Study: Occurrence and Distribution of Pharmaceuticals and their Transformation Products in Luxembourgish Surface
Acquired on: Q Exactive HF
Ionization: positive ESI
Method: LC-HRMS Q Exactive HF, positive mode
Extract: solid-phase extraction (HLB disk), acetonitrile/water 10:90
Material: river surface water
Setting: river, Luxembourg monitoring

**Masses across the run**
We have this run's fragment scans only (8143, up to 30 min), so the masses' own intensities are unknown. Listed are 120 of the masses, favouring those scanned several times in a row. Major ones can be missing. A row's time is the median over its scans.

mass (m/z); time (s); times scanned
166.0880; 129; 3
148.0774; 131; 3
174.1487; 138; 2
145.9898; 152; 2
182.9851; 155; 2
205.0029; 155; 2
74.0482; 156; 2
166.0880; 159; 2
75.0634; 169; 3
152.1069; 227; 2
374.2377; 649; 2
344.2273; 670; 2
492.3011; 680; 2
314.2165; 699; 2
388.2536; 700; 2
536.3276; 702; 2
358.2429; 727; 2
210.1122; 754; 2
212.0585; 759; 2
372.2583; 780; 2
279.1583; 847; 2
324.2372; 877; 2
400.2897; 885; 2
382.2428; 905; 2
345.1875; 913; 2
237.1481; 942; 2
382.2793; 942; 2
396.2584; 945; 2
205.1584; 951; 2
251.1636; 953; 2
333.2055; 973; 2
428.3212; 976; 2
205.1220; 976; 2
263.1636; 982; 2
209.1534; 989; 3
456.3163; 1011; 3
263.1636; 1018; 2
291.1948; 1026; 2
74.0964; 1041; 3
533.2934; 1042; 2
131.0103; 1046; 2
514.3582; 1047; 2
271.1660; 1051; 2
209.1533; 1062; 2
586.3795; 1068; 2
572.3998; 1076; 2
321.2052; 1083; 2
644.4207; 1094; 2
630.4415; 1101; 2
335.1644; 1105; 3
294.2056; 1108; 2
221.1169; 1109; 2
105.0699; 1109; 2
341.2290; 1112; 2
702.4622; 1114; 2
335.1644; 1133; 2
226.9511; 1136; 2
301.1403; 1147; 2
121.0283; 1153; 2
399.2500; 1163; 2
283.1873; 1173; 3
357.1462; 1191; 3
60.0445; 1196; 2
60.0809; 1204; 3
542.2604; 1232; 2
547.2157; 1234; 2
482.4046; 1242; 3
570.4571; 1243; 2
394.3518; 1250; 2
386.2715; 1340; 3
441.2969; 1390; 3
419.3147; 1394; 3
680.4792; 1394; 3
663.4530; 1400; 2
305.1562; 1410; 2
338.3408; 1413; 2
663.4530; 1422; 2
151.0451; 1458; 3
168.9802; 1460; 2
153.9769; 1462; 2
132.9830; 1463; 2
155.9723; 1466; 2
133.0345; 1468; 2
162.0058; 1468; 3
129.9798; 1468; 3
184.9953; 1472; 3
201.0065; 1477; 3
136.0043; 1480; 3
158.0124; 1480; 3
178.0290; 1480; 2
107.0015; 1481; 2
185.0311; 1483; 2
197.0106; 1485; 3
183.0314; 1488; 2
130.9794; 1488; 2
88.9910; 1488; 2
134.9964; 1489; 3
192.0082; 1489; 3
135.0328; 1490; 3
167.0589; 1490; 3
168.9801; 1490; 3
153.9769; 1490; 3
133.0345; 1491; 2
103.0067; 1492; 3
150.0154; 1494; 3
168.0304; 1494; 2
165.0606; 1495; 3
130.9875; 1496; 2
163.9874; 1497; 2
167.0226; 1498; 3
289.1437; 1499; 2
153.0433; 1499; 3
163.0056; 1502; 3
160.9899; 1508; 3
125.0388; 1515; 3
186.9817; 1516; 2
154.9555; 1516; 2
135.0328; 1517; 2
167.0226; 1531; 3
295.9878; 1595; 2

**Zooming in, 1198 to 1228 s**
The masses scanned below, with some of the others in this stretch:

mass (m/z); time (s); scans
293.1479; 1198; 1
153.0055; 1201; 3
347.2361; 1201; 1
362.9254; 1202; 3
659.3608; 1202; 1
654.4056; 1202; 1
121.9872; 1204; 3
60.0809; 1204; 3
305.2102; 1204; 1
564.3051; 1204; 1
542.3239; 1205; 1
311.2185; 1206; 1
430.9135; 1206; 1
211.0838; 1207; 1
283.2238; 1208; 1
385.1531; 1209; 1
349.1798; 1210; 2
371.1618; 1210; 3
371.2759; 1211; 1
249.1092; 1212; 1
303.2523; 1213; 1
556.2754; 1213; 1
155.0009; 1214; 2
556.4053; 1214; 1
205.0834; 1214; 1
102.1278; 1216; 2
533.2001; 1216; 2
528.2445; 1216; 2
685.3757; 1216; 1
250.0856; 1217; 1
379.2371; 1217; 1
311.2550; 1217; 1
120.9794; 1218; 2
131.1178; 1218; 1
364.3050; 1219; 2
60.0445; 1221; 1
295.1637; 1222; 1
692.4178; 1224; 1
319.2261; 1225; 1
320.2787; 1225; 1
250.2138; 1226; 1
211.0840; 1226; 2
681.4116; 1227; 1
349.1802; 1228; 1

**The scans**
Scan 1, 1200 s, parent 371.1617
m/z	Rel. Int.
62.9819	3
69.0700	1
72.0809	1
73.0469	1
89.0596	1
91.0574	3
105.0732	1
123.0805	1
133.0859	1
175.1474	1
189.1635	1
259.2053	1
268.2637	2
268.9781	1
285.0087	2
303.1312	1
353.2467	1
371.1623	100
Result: By mass alone: 123.0805 C8H11O+, 89.0596 C4H9O2+, 72.0809 C4H10N+, 69.0700 C5H9+. Commonly read as 89.0596 (polyethylene glycol unit), though other structures fit. No confident formula. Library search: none.

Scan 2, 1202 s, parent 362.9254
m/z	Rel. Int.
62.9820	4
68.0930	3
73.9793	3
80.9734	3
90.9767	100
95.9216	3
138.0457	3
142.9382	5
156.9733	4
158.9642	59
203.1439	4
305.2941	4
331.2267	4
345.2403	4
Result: Reads as salt cluster ion.

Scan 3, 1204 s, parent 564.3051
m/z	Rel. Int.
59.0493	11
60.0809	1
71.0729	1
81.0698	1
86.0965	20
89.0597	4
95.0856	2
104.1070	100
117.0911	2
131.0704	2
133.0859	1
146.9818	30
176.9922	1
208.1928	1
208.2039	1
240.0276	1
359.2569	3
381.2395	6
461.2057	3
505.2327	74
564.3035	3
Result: A weak lead: LPC 20:5, C28H48NO7P, [M+Na]+.
Peak formulas, by exact mass: 59.0493 C3H7O+ | 86.0965 C5H12N+ | 104.1070 C5H14NO+ | 146.9818 C2H5NaO4P+ | 505.2327 C25H39NaO7P+ (C3H9N lost) | 564.3035 precursor

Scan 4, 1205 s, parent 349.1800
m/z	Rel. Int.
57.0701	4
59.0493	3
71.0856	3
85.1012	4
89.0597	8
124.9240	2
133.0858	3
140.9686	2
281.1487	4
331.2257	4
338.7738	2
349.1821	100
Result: [M+Na]+ of C18H30O3S; a weak lead is Dodecylbenzenesulfonic acid, CCCCCCCCCCCCc1ccc(S(=O)(=O)O)cc1 or something close to it.
Peak formulas, by exact mass: 57.0701 C4H9+ | 59.0493 C3H7O+ | 71.0856 C5H11+ | 85.1012 C6H13+ | 349.1821 precursor

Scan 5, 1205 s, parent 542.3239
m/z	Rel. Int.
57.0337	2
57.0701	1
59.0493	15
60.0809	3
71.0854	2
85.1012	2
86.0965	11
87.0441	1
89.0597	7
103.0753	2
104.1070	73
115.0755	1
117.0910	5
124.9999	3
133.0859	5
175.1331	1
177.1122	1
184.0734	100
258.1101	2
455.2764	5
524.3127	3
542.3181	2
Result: Elutes with scan 3, and together they fit one molecule, C28H48NO7P, as [M+Na]+ there and [M+H]+ here. Fragments are those of a lysophosphatidylcholine. Mass fits LPC 20:5, C28H48NO7P, as [M+H]+. Double-bond position and branching are not determined.
Peak formulas, by exact mass: 59.0493 C3H7O+ | 86.0965 C5H12N+ | 104.1070 C5H14NO+ | 117.0910 C6H13O2+ | 184.0734 C5H15NO4P+ | 542.3181 precursor

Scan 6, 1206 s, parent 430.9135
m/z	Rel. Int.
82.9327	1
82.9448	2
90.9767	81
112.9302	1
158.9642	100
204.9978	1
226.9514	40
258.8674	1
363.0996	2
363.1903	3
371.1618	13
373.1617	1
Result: Reads as salt cluster ion.

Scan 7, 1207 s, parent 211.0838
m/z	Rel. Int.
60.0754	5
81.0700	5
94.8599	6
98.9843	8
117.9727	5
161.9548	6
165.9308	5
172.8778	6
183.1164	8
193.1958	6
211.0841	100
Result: Ion formula probably C11H12N2NaO+. Another ion of the same compound would help confirm this.

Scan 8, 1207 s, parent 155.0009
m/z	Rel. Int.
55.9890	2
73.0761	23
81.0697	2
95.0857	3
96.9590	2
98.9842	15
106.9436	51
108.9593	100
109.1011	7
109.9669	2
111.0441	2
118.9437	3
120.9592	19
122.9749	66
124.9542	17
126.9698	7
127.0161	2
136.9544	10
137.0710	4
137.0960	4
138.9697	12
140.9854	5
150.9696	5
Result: Precursor loses CH4O to 122.9749, C2H6O to 108.9593. No confident formula. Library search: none.

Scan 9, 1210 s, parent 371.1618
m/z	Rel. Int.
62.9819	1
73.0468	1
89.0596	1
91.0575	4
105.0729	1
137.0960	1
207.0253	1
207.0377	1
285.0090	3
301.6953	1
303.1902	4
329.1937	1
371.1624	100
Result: Likely magnesium adduct ion: MgC16H29NO5S+.

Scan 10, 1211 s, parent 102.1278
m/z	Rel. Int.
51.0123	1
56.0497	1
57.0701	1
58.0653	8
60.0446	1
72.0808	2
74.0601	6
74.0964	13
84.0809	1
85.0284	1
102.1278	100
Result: Likely Triethylamine, CCN(CC)CC (C6H15N, [M+H]+). Likely class: Organonitrogen compounds.
Candidates for C6H15N [M+H]+, with the chance of each: Triethylamine, CCN(CC)CC: 0.75 | something else: 0.25
Peak formulas, by exact mass: 57.0701 C4H9+ (C2H7N lost) | 58.0653 C3H8N+ (C3H8 lost) | 72.0808 C4H10N+ (C2H6 lost) | 74.0964 C4H12N+ (C2H4 lost) | 102.1278 precursor

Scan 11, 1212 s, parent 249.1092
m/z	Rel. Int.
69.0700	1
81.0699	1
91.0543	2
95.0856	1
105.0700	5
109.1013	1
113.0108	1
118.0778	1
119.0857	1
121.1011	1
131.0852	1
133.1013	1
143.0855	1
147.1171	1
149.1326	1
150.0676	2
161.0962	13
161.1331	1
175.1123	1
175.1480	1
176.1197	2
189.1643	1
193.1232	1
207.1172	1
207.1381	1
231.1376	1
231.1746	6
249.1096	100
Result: By mass alone: 149.1326 C11H17+, 147.1171 C11H15+, 133.1013 C10H13+, 119.0857 C9H11+, 109.1013 C8H13+, 105.0700 C8H9+, 95.0856 C7H11+, 91.0543 C7H7+, 81.0699 C6H9+, 69.0700 C5H9+. No confident formula. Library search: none.

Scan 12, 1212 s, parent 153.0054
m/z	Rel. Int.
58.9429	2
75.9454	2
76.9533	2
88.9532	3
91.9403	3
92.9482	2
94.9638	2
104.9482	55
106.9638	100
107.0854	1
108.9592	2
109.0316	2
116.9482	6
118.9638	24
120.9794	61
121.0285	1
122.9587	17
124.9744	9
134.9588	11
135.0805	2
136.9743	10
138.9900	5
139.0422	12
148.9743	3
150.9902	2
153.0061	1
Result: Reads as inorganic or metal-containing ion.

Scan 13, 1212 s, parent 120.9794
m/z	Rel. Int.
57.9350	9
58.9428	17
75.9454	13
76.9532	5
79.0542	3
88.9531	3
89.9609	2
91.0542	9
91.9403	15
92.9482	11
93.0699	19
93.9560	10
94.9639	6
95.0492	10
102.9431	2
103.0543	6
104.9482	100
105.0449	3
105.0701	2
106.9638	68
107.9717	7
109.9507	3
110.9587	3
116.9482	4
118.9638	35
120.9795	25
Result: Reads as inorganic or metal-containing ion.

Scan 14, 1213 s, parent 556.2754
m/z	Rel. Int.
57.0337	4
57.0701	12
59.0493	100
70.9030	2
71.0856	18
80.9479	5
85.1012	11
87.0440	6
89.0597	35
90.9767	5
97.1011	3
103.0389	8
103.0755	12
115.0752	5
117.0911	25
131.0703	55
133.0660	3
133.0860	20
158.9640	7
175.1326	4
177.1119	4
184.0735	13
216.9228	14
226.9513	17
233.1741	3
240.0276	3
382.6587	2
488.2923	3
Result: By mass alone: 117.0911 C6H13O2+, 103.0755 C5H11O2+, 103.0389 C4H7O3+, 89.0597 C4H9O2+, 87.0440 C4H7O2+, 85.1012 C6H13+, 71.0856 C5H11+, 59.0493 C3H7O+, 57.0701 C4H9+. Commonly read as 89.0597 (polyethylene glycol unit), though other structures fit. Tentative formulas, best first: C27H42NO11+ 0.48. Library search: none.

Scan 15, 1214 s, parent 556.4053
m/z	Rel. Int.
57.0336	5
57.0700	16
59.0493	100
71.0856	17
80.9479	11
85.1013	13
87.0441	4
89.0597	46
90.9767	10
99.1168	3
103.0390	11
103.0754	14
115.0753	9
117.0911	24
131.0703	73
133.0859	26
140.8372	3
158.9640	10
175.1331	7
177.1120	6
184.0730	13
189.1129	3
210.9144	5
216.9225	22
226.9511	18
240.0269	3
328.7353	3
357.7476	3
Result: Ion formula probably C27H58NO10+.
Candidates for C27H54O10 [M+NH4]+, with the chance of each: CCCCCCCCCCCOCCOCCOCCOCCOCCOCCOCCOCC(=O)O: 0.06 | COCCOCCOCCOCCOCCOCCOCCOCCCCCCCCCCCC(=O)O: 0.04 | something else: 0.90
Peak formulas, by exact mass: 57.0336 C3H5O+ | 57.0700 C4H9+ | 59.0493 C3H7O+ | 71.0856 C5H11+ | 85.1013 C6H13+ | 87.0441 C4H7O2+ | 89.0597 C4H9O2+ | 103.0390 C4H7O3+ | 103.0754 C5H11O2+ | 115.0753 C6H11O2+ | 117.0911 C6H13O2+ | 131.0703 C6H11O3+ | 133.0859 C6H13O3+ | 175.1331 C9H19O3+ | 177.1120 C8H17O4+

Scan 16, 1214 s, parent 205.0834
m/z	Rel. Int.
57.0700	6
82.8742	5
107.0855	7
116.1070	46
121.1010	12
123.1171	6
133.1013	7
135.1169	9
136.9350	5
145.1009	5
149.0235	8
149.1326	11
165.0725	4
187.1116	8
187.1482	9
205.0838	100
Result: By mass alone: 133.1013 C10H13+, 121.1010 C9H13+, 107.0855 C8H11+, 57.0700 C4H9+. No confident formula. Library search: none.

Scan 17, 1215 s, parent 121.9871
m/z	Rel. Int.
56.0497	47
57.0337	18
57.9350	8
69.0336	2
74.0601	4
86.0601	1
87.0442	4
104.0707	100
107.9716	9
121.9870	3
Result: Reads as inorganic or metal-containing ion. A better scan would help confirm this.

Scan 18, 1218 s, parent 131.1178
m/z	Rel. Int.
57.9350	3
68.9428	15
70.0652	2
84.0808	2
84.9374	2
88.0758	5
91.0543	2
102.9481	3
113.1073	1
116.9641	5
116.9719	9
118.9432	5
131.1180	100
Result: The ion is C6H15N2O+.

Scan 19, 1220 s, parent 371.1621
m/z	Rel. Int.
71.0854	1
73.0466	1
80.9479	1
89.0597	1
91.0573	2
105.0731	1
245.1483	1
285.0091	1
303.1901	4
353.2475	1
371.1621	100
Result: By mass alone: 89.0597 C4H9O2+, 71.0854 C5H11+. Commonly read as 89.0597 (polyethylene glycol unit), though other structures fit. No confident formula. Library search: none.

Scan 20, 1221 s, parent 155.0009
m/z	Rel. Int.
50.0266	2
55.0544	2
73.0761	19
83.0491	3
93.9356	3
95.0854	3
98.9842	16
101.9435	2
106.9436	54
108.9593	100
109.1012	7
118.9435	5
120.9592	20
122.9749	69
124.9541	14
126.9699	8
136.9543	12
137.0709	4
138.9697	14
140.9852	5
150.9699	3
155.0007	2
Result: Precursor loses CH4O to 122.9749, C2H6O to 108.9593. No confident formula. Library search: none.

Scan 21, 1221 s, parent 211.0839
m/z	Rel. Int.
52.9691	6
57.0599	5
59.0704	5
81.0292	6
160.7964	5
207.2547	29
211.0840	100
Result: Ion formula probably C11H12N2NaO+. Another ion of the same compound would help confirm this.

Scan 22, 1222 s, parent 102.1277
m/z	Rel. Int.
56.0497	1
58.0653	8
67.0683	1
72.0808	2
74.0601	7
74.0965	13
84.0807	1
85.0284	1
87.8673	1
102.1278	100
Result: Tentatively Triethylamine, CCN(CC)CC (C6H15N, [M+H]+).
Candidates for C6H15N [M+H]+, with the chance of each: Triethylamine, CCN(CC)CC: 0.54 | something else: 0.46
Peak formulas, by exact mass: 58.0653 C3H8N+ (C3H8 lost) | 72.0808 C4H10N+ (C2H6 lost) | 74.0965 C4H12N+ (C2H4 lost) | 102.1278 precursor

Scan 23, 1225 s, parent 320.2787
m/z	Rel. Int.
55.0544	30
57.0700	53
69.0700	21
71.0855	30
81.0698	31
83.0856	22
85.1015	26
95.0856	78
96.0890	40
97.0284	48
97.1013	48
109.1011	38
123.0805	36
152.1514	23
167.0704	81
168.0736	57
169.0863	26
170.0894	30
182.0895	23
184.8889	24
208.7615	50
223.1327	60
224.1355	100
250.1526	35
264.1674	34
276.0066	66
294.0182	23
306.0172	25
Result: By mass alone: 109.1011 C8H13+, 97.1013 C7H13+, 95.0856 C7H11+, 85.1015 C6H13+, 83.0856 C6H11+, 81.0698 C6H9+, 71.0855 C5H11+, 69.0700 C5H9+, 57.0700 C4H9+, 55.0544 C4H7+. No confident formula. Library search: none.

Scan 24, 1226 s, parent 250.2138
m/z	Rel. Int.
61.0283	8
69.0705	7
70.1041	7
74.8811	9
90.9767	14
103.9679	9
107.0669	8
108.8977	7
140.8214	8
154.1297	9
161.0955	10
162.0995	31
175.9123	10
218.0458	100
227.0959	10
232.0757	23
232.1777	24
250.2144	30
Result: By mass alone: 69.0705 C5H9+, 61.0283 C2H5O2+. No confident formula. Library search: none.

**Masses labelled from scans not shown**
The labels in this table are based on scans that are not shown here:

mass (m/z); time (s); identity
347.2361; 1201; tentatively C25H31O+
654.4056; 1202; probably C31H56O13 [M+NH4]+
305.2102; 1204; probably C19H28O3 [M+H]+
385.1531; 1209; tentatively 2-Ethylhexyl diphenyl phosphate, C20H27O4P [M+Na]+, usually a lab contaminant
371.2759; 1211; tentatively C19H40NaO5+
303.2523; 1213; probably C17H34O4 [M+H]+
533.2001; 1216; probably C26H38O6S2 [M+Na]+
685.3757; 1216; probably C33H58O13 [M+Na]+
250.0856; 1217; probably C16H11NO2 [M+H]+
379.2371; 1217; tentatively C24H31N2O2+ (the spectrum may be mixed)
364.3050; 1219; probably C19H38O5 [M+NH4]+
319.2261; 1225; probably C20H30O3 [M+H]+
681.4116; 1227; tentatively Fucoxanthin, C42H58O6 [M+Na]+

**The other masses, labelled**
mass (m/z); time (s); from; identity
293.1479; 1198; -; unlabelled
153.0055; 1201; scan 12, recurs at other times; probably an inorganic or metal-containing ion (perhaps background, or a peak's tail)
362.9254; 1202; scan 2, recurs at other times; probably a salt cluster ion (perhaps background, or a peak's tail)
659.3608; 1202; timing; probably [M+Na]+ of the molecule that gives 654.4056 (C31H56O13)
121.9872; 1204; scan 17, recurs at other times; probably an inorganic or metal-containing ion (perhaps background, or a peak's tail)
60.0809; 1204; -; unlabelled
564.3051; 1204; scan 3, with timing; probably [M+Na]+ of the molecule that gives 542.3239 (LPC 20:5)
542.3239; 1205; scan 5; LPC 20:5, C28H48NO7P [M+H]+
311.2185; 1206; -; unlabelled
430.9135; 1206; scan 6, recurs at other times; probably a salt cluster ion (perhaps background, or a peak's tail)
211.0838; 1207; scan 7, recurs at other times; tentatively C11H12N2NaO+ (perhaps background, or a peak's tail)
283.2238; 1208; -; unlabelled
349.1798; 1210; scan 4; tentatively Dodecylbenzenesulfonic acid or an isomer, C18H30O3S [M+Na]+, usually a lab contaminant
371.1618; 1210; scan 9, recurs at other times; probably a magnesium adduct ion (perhaps background, or a peak's tail)
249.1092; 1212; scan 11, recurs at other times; unlabelled (perhaps background, or a peak's tail)
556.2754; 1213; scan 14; unlabelled
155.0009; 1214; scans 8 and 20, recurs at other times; unlabelled (perhaps background, or a peak's tail)
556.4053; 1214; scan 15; tentatively C27H58NO10+
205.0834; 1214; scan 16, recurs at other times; unlabelled (perhaps background, or a peak's tail)
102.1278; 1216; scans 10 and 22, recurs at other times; likely Triethylamine, C6H15N [M+H]+, usually a lab contaminant (perhaps background, or a peak's tail)
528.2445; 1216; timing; probably [M+NH4]+ of the molecule that gives 533.2001 (C26H38O6S2)
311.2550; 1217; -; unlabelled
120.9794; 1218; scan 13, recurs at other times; probably an inorganic or metal-containing ion (perhaps background, or a peak's tail)
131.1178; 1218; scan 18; probably C6H15N2O+
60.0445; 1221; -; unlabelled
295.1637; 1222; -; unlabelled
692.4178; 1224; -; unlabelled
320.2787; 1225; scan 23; unlabelled
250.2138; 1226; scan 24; unlabelled
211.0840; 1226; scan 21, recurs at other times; tentatively C11H12N2NaO+ (perhaps background, or a peak's tail)
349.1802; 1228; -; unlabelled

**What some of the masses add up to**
- At 1202 s, 2 masses probably come from one molecule, C31H56O13: 654.4056 [M+NH4]+ and 659.3608 [M+Na]+.
- At 1205 s, 2 masses probably come from one molecule, LPC 20:5 (C28H48NO7P): 542.3239 [M+H]+ and 564.3051 [M+Na]+.
- At 1216 s, 2 masses probably come from one molecule, C26H38O6S2: 533.2001 [M+Na]+ and 528.2445 [M+NH4]+.